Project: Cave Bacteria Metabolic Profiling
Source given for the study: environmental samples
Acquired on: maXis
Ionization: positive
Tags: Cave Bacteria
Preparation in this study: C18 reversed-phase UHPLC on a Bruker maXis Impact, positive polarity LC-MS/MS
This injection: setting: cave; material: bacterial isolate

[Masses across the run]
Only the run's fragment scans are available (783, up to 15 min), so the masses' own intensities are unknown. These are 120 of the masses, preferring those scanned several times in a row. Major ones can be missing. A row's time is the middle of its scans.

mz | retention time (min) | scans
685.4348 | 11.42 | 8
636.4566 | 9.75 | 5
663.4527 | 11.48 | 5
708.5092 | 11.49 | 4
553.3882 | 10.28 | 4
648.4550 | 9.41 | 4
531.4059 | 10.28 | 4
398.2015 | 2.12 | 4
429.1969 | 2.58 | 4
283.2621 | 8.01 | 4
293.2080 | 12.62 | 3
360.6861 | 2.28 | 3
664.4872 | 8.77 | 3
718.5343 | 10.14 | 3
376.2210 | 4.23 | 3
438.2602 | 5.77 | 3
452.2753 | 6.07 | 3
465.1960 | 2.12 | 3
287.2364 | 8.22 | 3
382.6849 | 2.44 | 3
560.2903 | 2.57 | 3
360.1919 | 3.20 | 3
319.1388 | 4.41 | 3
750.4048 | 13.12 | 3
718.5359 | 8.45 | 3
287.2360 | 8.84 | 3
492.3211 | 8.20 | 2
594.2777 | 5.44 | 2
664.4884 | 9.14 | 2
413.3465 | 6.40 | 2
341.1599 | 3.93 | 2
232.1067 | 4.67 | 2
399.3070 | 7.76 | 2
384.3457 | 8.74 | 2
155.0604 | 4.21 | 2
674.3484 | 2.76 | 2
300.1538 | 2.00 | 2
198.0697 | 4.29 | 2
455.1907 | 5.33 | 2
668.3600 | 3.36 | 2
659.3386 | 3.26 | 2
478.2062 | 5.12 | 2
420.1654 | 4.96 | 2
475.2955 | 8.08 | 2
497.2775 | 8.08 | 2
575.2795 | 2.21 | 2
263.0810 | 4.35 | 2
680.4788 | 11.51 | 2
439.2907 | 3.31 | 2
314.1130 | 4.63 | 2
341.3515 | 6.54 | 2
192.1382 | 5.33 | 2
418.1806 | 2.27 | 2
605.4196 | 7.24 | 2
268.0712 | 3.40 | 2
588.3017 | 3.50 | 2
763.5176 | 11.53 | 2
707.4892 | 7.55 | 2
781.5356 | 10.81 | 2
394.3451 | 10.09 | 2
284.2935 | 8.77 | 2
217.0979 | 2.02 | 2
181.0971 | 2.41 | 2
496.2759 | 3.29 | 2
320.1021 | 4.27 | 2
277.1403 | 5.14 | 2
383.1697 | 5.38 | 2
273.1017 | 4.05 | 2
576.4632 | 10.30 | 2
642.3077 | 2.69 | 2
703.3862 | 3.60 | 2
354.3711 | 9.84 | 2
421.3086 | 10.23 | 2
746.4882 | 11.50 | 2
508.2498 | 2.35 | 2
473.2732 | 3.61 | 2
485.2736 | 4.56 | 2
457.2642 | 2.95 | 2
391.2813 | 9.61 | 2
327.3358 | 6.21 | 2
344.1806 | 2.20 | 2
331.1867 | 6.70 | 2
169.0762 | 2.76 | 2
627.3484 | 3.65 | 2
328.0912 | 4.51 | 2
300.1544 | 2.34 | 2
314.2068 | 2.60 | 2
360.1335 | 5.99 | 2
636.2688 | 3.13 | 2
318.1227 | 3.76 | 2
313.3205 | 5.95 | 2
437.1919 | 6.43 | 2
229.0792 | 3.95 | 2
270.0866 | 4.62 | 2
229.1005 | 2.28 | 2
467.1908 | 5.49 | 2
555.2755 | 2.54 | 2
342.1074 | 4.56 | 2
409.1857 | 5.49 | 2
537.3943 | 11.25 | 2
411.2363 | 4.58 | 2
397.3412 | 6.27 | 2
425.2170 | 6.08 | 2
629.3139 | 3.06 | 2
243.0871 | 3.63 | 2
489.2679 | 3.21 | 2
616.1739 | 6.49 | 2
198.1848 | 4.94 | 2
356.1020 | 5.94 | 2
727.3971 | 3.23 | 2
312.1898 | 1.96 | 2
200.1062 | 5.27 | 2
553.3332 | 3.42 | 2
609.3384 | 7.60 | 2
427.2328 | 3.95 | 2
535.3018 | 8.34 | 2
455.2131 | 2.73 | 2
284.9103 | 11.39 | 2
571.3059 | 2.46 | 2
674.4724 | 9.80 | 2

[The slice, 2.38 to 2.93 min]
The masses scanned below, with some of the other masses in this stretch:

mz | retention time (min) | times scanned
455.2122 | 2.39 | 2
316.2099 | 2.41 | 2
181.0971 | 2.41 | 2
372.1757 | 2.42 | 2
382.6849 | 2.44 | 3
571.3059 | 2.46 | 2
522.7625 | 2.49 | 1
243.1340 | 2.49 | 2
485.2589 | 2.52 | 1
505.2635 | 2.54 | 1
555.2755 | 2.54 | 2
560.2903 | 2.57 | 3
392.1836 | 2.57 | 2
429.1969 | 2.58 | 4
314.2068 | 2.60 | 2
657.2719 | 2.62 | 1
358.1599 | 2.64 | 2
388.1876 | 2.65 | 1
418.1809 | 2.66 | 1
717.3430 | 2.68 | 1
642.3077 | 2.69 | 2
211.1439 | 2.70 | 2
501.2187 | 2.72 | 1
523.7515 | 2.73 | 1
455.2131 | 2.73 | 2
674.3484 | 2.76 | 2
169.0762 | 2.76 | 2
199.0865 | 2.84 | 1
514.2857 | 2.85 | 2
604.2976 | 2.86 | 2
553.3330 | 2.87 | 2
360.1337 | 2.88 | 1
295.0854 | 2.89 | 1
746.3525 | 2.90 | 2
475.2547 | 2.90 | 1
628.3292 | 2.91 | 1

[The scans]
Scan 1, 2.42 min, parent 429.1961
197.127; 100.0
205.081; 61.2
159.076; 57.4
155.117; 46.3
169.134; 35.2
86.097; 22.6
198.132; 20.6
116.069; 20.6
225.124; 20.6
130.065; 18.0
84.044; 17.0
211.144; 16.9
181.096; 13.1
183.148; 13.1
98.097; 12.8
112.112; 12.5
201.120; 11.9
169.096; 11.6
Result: Small ions: 116.069 C5H10NO2+, 112.112 C7H14N+, 98.097 C6H12N+, 86.097 C5H12N+. Often a marker: 86.097 (leucine or isoleucine immonium); isomers are possible. Tentative formulas, best first: C22H29N4O3S+, score 0.13.

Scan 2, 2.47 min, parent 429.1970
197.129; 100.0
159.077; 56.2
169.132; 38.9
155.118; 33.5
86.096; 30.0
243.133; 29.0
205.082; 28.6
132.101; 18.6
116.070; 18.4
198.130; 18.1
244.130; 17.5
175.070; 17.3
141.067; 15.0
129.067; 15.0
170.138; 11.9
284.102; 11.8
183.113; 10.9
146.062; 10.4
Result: Small ions: 116.070 C5H10NO2+, 86.096 C5H12N+. Often a marker: 86.096 (leucine or isoleucine immonium); isomers are possible.

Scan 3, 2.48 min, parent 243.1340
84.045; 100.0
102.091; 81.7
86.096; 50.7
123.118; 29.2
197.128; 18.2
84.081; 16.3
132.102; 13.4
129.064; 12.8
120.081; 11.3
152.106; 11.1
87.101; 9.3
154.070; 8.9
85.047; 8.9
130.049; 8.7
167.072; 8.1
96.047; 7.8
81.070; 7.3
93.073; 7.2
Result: Tentative composition C11H19N2O4+. Estimated probability 0.88. Class: Carboxylic acids and derivatives.
Assigned peaks:
197.128 = C10H17N2O2+
167.072 = C9H11O3+
152.106 = C9H14NO+
132.102 = C6H14NO2+
130.049 = C5H8NO3+
129.064 = C5H9N2O2+
123.118 = C9H15+
120.081 = C8H10N+
102.091 = C5H12NO+
86.096 = C5H12N+
84.081 = C5H10N+
84.045 = C4H6NO+
81.070 = C6H9+
Ranked candidates for C11H18N2O4 [M+H]+:
Pyroglutamylleucine, CC(C)CC(NC(=O)C1CCC(=O)N1)C(=O)O: 0.14
CC=C(NC=O)C(=O)NC(CC(C)C)C(=O)O (in silico): 0.03
none of these: 0.83

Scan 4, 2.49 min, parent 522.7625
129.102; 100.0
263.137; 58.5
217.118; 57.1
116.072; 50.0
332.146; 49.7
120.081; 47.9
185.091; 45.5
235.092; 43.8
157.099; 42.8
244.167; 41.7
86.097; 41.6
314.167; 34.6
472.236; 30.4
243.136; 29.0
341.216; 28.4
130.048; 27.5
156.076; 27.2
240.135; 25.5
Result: Small ions: 116.072 C5H10NO2+, 86.097 C5H12N+. Often a marker: 86.097 (leucine or isoleucine immonium); isomers are possible.

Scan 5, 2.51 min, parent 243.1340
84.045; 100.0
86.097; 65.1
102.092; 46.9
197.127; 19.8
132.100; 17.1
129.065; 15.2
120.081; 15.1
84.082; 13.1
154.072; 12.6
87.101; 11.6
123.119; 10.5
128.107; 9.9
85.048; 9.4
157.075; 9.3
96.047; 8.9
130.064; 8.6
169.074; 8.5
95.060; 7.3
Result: Ion C11H19N2O4+, likely [M+H]+ of C11H18N2O4; structure open. Estimated probability 0.80. Class: Carboxylic acids and derivatives.
Assigned peaks:
197.127 = C10H17N2O2+
157.075 = C10H9N2+
132.100 = C6H14NO2+
130.064 = C9H8N+
129.065 = C5H9N2O2+
128.107 = C7H14NO+
120.081 = C8H10N+
102.092 = C5H12NO+
95.060 = C5H7N2+
86.097 = C5H12N+
84.082 = C5H10N+
84.045 = C4H6NO+
Ranked candidates for C11H18N2O4 [M+H]+:
Pyroglutamylleucine, CC(C)CC(NC(=O)C1CCC(=O)N1)C(=O)O: 0.15
PyroglutamylIsoleucine, CCC(C)C(NC(=O)C1CCC(=O)N1)C(=O)O: 0.03
none of these: 0.82

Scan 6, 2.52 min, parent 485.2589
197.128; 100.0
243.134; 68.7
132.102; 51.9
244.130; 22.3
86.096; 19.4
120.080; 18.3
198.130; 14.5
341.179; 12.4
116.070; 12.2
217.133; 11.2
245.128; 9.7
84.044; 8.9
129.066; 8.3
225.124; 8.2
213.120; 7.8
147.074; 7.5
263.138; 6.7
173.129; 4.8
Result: Appears at about the same time as scan 5, and together they fit one molecule, C11H18N2O4, as [M+H]+ there and [2M+H]+ here. The ion is then C22H37N4O8+.
Assigned peaks:
245.128 = C14H17N2O2+
244.130 = C10H18N3O4+
243.134 = C11H19N2O4+
225.124 = C11H17N2O3+
217.133 = C13H17N2O+
213.120 = C5H17N4O5+
197.128 = C10H17N2O2+
173.129 = C8H17N2O2+
132.102 = C6H14NO2+
129.066 = C5H9N2O2+
120.080 = C8H10N+
116.070 = C5H10NO2+
86.096 = C5H12N+
84.044 = C4H6NO+

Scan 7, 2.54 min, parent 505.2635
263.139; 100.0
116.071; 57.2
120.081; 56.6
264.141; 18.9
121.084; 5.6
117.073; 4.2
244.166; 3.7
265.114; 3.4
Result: Ion formula C25H37N4O7+; adduct and structure open. Estimated probability 0.95.
Assigned peaks:
263.139 = C14H19N2O3+
120.081 = C8H10N+
116.071 = C5H10NO2+

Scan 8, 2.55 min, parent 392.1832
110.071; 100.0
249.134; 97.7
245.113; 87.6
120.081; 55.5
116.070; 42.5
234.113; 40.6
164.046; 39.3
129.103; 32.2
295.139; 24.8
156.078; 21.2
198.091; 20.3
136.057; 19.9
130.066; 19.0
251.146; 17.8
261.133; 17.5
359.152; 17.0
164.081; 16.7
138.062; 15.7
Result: Small ions: 116.070 C5H10NO2+. Tentative formulas, best first: C19H26N3O6+, score 0.20.

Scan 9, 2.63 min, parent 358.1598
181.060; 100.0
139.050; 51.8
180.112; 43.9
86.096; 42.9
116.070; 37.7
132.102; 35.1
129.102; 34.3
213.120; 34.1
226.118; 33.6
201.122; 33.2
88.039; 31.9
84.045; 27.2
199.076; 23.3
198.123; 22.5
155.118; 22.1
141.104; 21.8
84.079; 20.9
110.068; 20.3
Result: Tentative composition C15H24N3O7+. This scan alone may not settle the call. Estimated probability 0.73.
Assigned peaks:
226.118 = C10H16N3O3+
201.122 = C9H17N2O3+
199.076 = C13H11O2+
198.123 = C9H16N3O2+
181.060 = C8H9N2O3+
180.112 = C9H14N3O+
155.118 = C8H15N2O+
141.104 = C7H13N2O+
139.050 = C6H7N2O2+
132.102 = C6H14NO2+
129.102 = C6H13N2O+
116.070 = C5H10NO2+
88.039 = C3H6NO2+
86.096 = C5H12N+
84.079 = C5H10N+
84.045 = C4H6NO+

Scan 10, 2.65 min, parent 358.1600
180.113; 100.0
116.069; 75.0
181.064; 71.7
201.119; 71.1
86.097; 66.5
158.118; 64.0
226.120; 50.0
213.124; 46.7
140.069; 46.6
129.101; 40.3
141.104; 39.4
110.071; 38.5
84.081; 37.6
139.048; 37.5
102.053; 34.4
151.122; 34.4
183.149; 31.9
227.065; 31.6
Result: Tentative composition C15H24N3O7+. This scan alone may not settle the call. Estimated probability 0.73.
Assigned peaks:
227.065 = C9H11N2O5+
226.120 = C10H16N3O3+
213.124 = C10H17N2O3+
183.149 = C10H19N2O+
181.064 = C13H9O+
180.113 = C9H14N3O+
158.118 = C8H16NO2+
151.122 = C9H15N2+
141.104 = C7H13N2O+
140.069 = C7H10NO2+
139.048 = C6H7N2O2+
129.101 = C6H13N2O+
116.069 = C5H10NO2+
110.071 = C5H8N3+
86.097 = C5H12N+
84.081 = C5H10N+

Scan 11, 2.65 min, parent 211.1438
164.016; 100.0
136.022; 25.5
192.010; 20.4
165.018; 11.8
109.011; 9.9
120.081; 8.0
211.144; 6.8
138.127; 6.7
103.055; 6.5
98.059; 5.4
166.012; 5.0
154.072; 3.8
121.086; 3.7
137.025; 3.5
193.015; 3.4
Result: Tentative composition C11H19N2O2+. This scan alone may not settle the call. Some main peaks are unassigned, so the spectrum may be mixed.

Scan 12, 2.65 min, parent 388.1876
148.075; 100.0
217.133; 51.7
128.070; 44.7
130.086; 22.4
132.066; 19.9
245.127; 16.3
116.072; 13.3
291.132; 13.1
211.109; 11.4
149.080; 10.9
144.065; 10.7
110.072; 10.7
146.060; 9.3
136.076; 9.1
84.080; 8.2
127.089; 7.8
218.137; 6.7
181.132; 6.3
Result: Tentative composition C18H27N3NaO5+. Another ion of the same compound would help confirm this. Estimated probability 0.63.
Assigned peaks:
146.060 = C9H8NO+
136.076 = C8H10NO+
132.066 = C5H10NO3+
130.086 = C6H12NO2+
116.072 = C5H10NO2+
110.072 = C5H8N3+
84.080 = C5H10N+

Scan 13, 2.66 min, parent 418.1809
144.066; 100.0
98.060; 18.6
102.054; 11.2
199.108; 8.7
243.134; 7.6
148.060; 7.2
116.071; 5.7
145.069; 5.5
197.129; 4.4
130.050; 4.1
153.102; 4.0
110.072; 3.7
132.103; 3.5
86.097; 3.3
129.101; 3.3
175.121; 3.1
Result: Ion C17H28N3O9+, likely [M+H]+ of C17H27N3O9; structure open. This scan alone may not settle the call. Estimated probability 0.80.
Assigned peaks:
243.134 = C11H19N2O4+
199.108 = C9H15N2O3+
197.129 = C10H17N2O2+
153.102 = C8H13N2O+
148.060 = C5H10NO4+
144.066 = C6H10NO3+
130.050 = C5H8NO3+
116.071 = C5H10NO2+
102.054 = C4H8NO2+
98.060 = C5H8NO+

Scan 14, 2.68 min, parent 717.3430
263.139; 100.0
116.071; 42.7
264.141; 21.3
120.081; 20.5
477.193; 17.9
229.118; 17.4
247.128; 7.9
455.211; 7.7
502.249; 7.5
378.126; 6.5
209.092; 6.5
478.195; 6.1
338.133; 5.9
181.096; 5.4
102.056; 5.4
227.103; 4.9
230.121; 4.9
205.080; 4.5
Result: Ion C34H49N6O11+, likely [M+H]+ of C34H48N6O11; structure open. Estimated probability 0.77.
Assigned peaks:
263.139 = C14H19N2O3+
209.092 = C10H13N2O3+
181.096 = C9H13N2O2+
120.081 = C8H10N+
116.071 = C5H10NO2+
102.056 = C4H8NO2+

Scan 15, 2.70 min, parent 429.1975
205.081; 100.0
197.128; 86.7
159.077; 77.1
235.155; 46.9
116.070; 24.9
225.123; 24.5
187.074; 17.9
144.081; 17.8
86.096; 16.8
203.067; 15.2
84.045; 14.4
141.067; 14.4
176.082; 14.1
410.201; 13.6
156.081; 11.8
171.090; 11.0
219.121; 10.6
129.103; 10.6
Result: Tentative composition C18H29N4O8+. Estimated probability 0.51.
Assigned peaks:
225.123 = C11H17N2O3+
205.081 = C7H13N2O5+
203.067 = C7H11N2O5+
197.128 = C10H17N2O2+
176.082 = C9H10N3O+
171.090 = C11H11N2+
159.077 = C6H11N2O3+
156.081 = C11H10N+
144.081 = C10H10N+
141.067 = C6H9N2O2+
129.103 = C6H13N2O+
116.070 = C5H10NO2+
86.096 = C5H12N+
84.045 = C4H6NO+

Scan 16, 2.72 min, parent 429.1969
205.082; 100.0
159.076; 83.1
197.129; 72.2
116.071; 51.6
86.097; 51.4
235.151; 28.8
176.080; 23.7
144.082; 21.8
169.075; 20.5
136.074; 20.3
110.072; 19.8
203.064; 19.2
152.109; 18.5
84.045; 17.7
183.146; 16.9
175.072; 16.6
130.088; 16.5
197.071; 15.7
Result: Small ions: 116.071 C5H10NO2+, 86.097 C5H12N+, 84.045 C4H6NO+. Often a marker: 86.097 (leucine or isoleucine immonium), 84.045 (glutamate or glutamine fragment); isomers are possible.

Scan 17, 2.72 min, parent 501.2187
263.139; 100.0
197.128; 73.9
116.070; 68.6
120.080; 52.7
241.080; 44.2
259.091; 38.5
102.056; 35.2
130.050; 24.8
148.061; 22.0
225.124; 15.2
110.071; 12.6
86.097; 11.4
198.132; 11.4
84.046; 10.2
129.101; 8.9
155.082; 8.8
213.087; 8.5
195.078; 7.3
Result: Ion C21H33N4O10+, likely [M+H]+ of C21H32N4O10; structure open. Estimated probability 0.83. Class: Polypeptides. This scan alone may not settle the call.
Assigned peaks:
263.139 = C14H19N2O3+
225.124 = C11H17N2O3+
213.087 = C9H13N2O4+
197.128 = C10H17N2O2+
155.082 = C7H11N2O2+
148.061 = C5H10NO4+
130.050 = C5H8NO3+
129.101 = C6H13N2O+
120.080 = C8H10N+
116.070 = C5H10NO2+
110.071 = C5H8N3+
102.056 = C4H8NO2+
86.097 = C5H12N+
84.046 = C4H6NO+
Ranked candidates for C21H32N4O10 [M+H]+:
CC(C)CC(NC(=O)C1CCC(=O)N1)C(=O)NC(CCC(=O)O)C(=O)NC(CCC(=O)O)C(=O)O (in silico): 0.07
CCC(C)C(NC(=O)C1CCC(=O)N1)C(=O)NC(CCC(=O)O)C(=O)NC(CCC(=O)O)C(=O)O (in silico): 0.06
none of these: 0.87

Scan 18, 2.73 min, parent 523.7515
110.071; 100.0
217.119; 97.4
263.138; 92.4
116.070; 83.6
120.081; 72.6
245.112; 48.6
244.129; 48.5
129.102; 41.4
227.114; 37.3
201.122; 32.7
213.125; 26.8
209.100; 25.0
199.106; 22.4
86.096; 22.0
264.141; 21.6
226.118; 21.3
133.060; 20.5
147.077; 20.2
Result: Small ions: 116.070 C5H10NO2+, 86.096 C5H12N+. Often a marker: 86.096 (leucine or isoleucine immonium); isomers are possible.

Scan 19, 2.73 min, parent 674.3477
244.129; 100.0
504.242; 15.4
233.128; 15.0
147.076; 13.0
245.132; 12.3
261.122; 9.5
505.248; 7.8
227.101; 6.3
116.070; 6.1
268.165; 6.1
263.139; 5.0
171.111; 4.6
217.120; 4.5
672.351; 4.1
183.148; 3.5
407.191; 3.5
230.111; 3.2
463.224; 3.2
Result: Ion C32H48N7O9+, likely [M+H]+ of C32H47N7O9; structure open. Estimated probability 0.92.
Assigned peaks:
505.248 = C27H37O9+
268.165 = C13H22N3O3+
263.139 = C14H19N2O3+
233.128 = C13H17N2O2+
147.076 = C5H11N2O3+
116.070 = C5H10NO2+
Ranked candidates for C32H47N7O9 [M+H]+:
CC(N)C(=O)NC(C(=O)N1CCCC1C(=O)NC(Cc1ccc(O)cc1)C(=O)N1CCCC1C(=O)NC(CCC(N)=O)C(=O)O)C(C)C: 0.51
none of these: 0.49

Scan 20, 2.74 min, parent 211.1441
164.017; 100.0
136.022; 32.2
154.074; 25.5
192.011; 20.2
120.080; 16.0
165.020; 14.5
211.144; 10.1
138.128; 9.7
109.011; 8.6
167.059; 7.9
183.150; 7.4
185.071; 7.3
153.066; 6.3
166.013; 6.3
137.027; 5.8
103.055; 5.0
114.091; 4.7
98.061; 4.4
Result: Ion formula C11H19N2O2+; adduct and structure open. This scan alone may not settle the call. Some main peaks are unassigned, so the spectrum may be mixed.

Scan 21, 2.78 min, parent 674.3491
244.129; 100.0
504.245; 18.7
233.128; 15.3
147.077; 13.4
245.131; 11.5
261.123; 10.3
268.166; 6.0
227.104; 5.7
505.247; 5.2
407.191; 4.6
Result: Tentatively CC(N)C(=O)NC(C(=O)N1CCCC1C(=O)NC(Cc1ccc(O)cc1)C(=O)N1CCCC1C(=O)NC(CCC(N)=O)C(=O)O)C(C)C or a related isomer (C32H47N7O9, [M+H]+). Estimated probability 0.50.
Assigned peaks:
268.166 = C13H22N3O3+
261.123 = C14H17N2O3+
233.128 = C13H17N2O2+
147.077 = C5H11N2O3+

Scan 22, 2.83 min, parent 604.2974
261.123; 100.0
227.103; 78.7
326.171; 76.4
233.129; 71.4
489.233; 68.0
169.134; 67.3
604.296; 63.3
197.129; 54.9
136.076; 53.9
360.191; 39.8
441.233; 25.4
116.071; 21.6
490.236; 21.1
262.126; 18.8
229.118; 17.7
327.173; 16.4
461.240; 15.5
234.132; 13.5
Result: [M+H]+ of C29H41N5O9; probably beta-casochemotide-1, CC(C)C(NC(=O)C1CCCN1C(=O)C(N)Cc1ccc(O)cc1)C(=O)NC(CCC(=O)O)C(=O)N1CCCC1C(=O)O or a near isomer. Estimated probability 0.74. Class: Polypeptides.
Assigned peaks:
604.296 = C29H42N5O9+ precursor
489.233 = C24H33N4O7+
261.123 = C14H17N2O3+
233.129 = C13H17N2O2+
229.118 = C10H17N2O4+
227.103 = C10H15N2O4+
197.129 = C10H17N2O2+
169.134 = C9H17N2O+
136.076 = C8H10NO+
116.071 = C5H10NO2+

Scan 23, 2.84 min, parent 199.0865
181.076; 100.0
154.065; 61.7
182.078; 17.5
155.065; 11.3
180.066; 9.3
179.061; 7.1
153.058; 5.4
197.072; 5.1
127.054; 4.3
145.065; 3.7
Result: Ion C12H11N2O+, likely [M+H]+ of C12H10N2O; structure open. Estimated probability 0.98.
Assigned peaks:
181.076 = C12H9N2+
154.065 = C11H8N+
127.054 = C10H7+
Ranked candidates for C12H10N2O [M+H]+:
OCc1nccc2c1[nH]c1ccccc12: 0.19
9H-pyrido[3,4-b]indol-3-ylmethanol, OCc1cc2c(cn1)[nH]c1ccccc12: 0.12
none of these: 0.69

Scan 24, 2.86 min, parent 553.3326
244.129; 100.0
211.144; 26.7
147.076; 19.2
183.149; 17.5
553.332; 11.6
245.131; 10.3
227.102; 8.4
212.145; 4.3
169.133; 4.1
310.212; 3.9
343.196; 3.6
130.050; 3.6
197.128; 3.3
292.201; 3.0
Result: Tentatively CC(C)CC(N)C(=O)N1CCCC1C(=O)NC(C(=O)N1CCCC1C(=O)NC(CCC(N)=O)C(=O)O)C(C)C or a related isomer (C26H44N6O7, [M+H]+). Estimated probability 0.54.
Assigned peaks:
553.332 = C26H45N6O7+ precursor
244.129 = C10H18N3O4+
211.144 = C11H19N2O2+
183.149 = C10H19N2O+
169.133 = C9H17N2O+
147.076 = C5H11N2O3+

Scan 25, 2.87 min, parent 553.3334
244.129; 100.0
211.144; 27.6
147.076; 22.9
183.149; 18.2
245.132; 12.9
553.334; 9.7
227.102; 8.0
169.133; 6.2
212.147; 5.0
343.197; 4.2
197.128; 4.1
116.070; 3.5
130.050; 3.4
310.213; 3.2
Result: Tentatively CC(C)CC(N)C(=O)N1CCCC1C(=O)NC(C(=O)N1CCCC1C(=O)NC(CCC(N)=O)C(=O)O)C(C)C or a related isomer (C26H44N6O7, [M+H]+). Estimated probability 0.54.
Assigned peaks:
553.334 = C26H45N6O7+ precursor
244.129 = C10H18N3O4+
211.144 = C11H19N2O2+
197.128 = C10H17N2O2+
183.149 = C10H19N2O+
169.133 = C9H17N2O+
147.076 = C5H11N2O3+

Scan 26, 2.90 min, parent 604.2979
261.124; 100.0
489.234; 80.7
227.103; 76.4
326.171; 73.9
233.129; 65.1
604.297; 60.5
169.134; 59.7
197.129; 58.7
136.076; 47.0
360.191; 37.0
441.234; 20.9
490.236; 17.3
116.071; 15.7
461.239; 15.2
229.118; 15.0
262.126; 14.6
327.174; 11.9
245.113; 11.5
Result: [M+H]+ of C29H41N5O9; probably beta-casochemotide-1, CC(C)C(NC(=O)C1CCCN1C(=O)C(N)Cc1ccc(O)cc1)C(=O)NC(CCC(=O)O)C(=O)N1CCCC1C(=O)O or a near isomer. Estimated probability 0.74. Class: Polypeptides.
Assigned peaks:
604.297 = C29H42N5O9+ precursor
489.234 = C24H33N4O7+
261.124 = C14H17N2O3+
245.113 = C10H17N2O5+
233.129 = C13H17N2O2+
229.118 = C10H17N2O4+
227.103 = C10H15N2O4+
197.129 = C10H17N2O2+
169.134 = C9H17N2O+
136.076 = C8H10NO+
116.071 = C5H10NO2+

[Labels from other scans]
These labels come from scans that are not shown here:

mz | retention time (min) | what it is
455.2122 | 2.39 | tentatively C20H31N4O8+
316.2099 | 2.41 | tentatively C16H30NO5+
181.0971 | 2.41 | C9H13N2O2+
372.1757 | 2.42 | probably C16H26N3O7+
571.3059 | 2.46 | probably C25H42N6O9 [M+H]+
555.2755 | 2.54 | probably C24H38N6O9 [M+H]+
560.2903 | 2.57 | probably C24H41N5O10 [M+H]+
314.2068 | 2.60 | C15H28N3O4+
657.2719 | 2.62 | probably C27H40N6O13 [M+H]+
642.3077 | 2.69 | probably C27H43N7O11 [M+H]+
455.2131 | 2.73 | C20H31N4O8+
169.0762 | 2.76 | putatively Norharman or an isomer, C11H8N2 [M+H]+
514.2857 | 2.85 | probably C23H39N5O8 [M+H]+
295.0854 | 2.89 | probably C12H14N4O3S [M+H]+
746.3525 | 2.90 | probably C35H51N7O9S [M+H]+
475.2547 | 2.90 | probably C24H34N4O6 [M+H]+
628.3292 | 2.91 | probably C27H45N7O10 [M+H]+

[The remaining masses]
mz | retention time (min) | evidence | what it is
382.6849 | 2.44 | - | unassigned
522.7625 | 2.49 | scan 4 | unassigned
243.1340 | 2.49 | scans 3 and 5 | probably C11H18N2O4 [M+H]+
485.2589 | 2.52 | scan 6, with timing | probably [2M+H]+ of the molecule that gives 243.1340 (C11H18N2O4)
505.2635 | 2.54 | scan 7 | C25H37N4O7+
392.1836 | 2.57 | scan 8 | unassigned
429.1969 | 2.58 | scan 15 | tentatively C18H29N4O8+
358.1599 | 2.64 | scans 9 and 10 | tentatively C15H24N3O7+
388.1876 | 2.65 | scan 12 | tentatively C18H27N3NaO5+
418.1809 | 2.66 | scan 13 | probably C17H27N3O9 [M+H]+
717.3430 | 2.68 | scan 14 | probably C34H48N6O11 [M+H]+
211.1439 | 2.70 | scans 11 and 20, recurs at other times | tentatively C11H19N2O2+ (the spectrum may be mixed) (perhaps background, or a peak's tail)
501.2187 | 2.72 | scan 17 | probably C21H32N4O10 [M+H]+
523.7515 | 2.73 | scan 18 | unassigned
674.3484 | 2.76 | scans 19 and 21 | tentatively CC(N)C(=O)NC(C(=O)N1CCCC1C(=O)NC(Cc1ccc(O)cc1)C(=O)N1CCCC1C(=O)NC(CCC(N)=O)C(=O)O)C(C)C or an isomer, C32H47N7O9 [M+H]+
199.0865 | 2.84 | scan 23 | probably C12H10N2O [M+H]+
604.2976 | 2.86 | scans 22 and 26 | likely beta-casochemotide-1 or an isomer, C29H41N5O9 [M+H]+
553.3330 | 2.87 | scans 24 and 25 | tentatively CC(C)CC(N)C(=O)N1CCCC1C(=O)NC(C(=O)N1CCCC1C(=O)NC(CCC(N)=O)C(=O)O)C(C)C or an isomer, C26H44N6O7 [M+H]+
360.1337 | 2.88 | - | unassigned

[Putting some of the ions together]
- At 2.49 min, 2 masses probably come from one molecule, C11H18N2O4: 243.1340 [M+H]+ and 485.2589 [2M+H]+.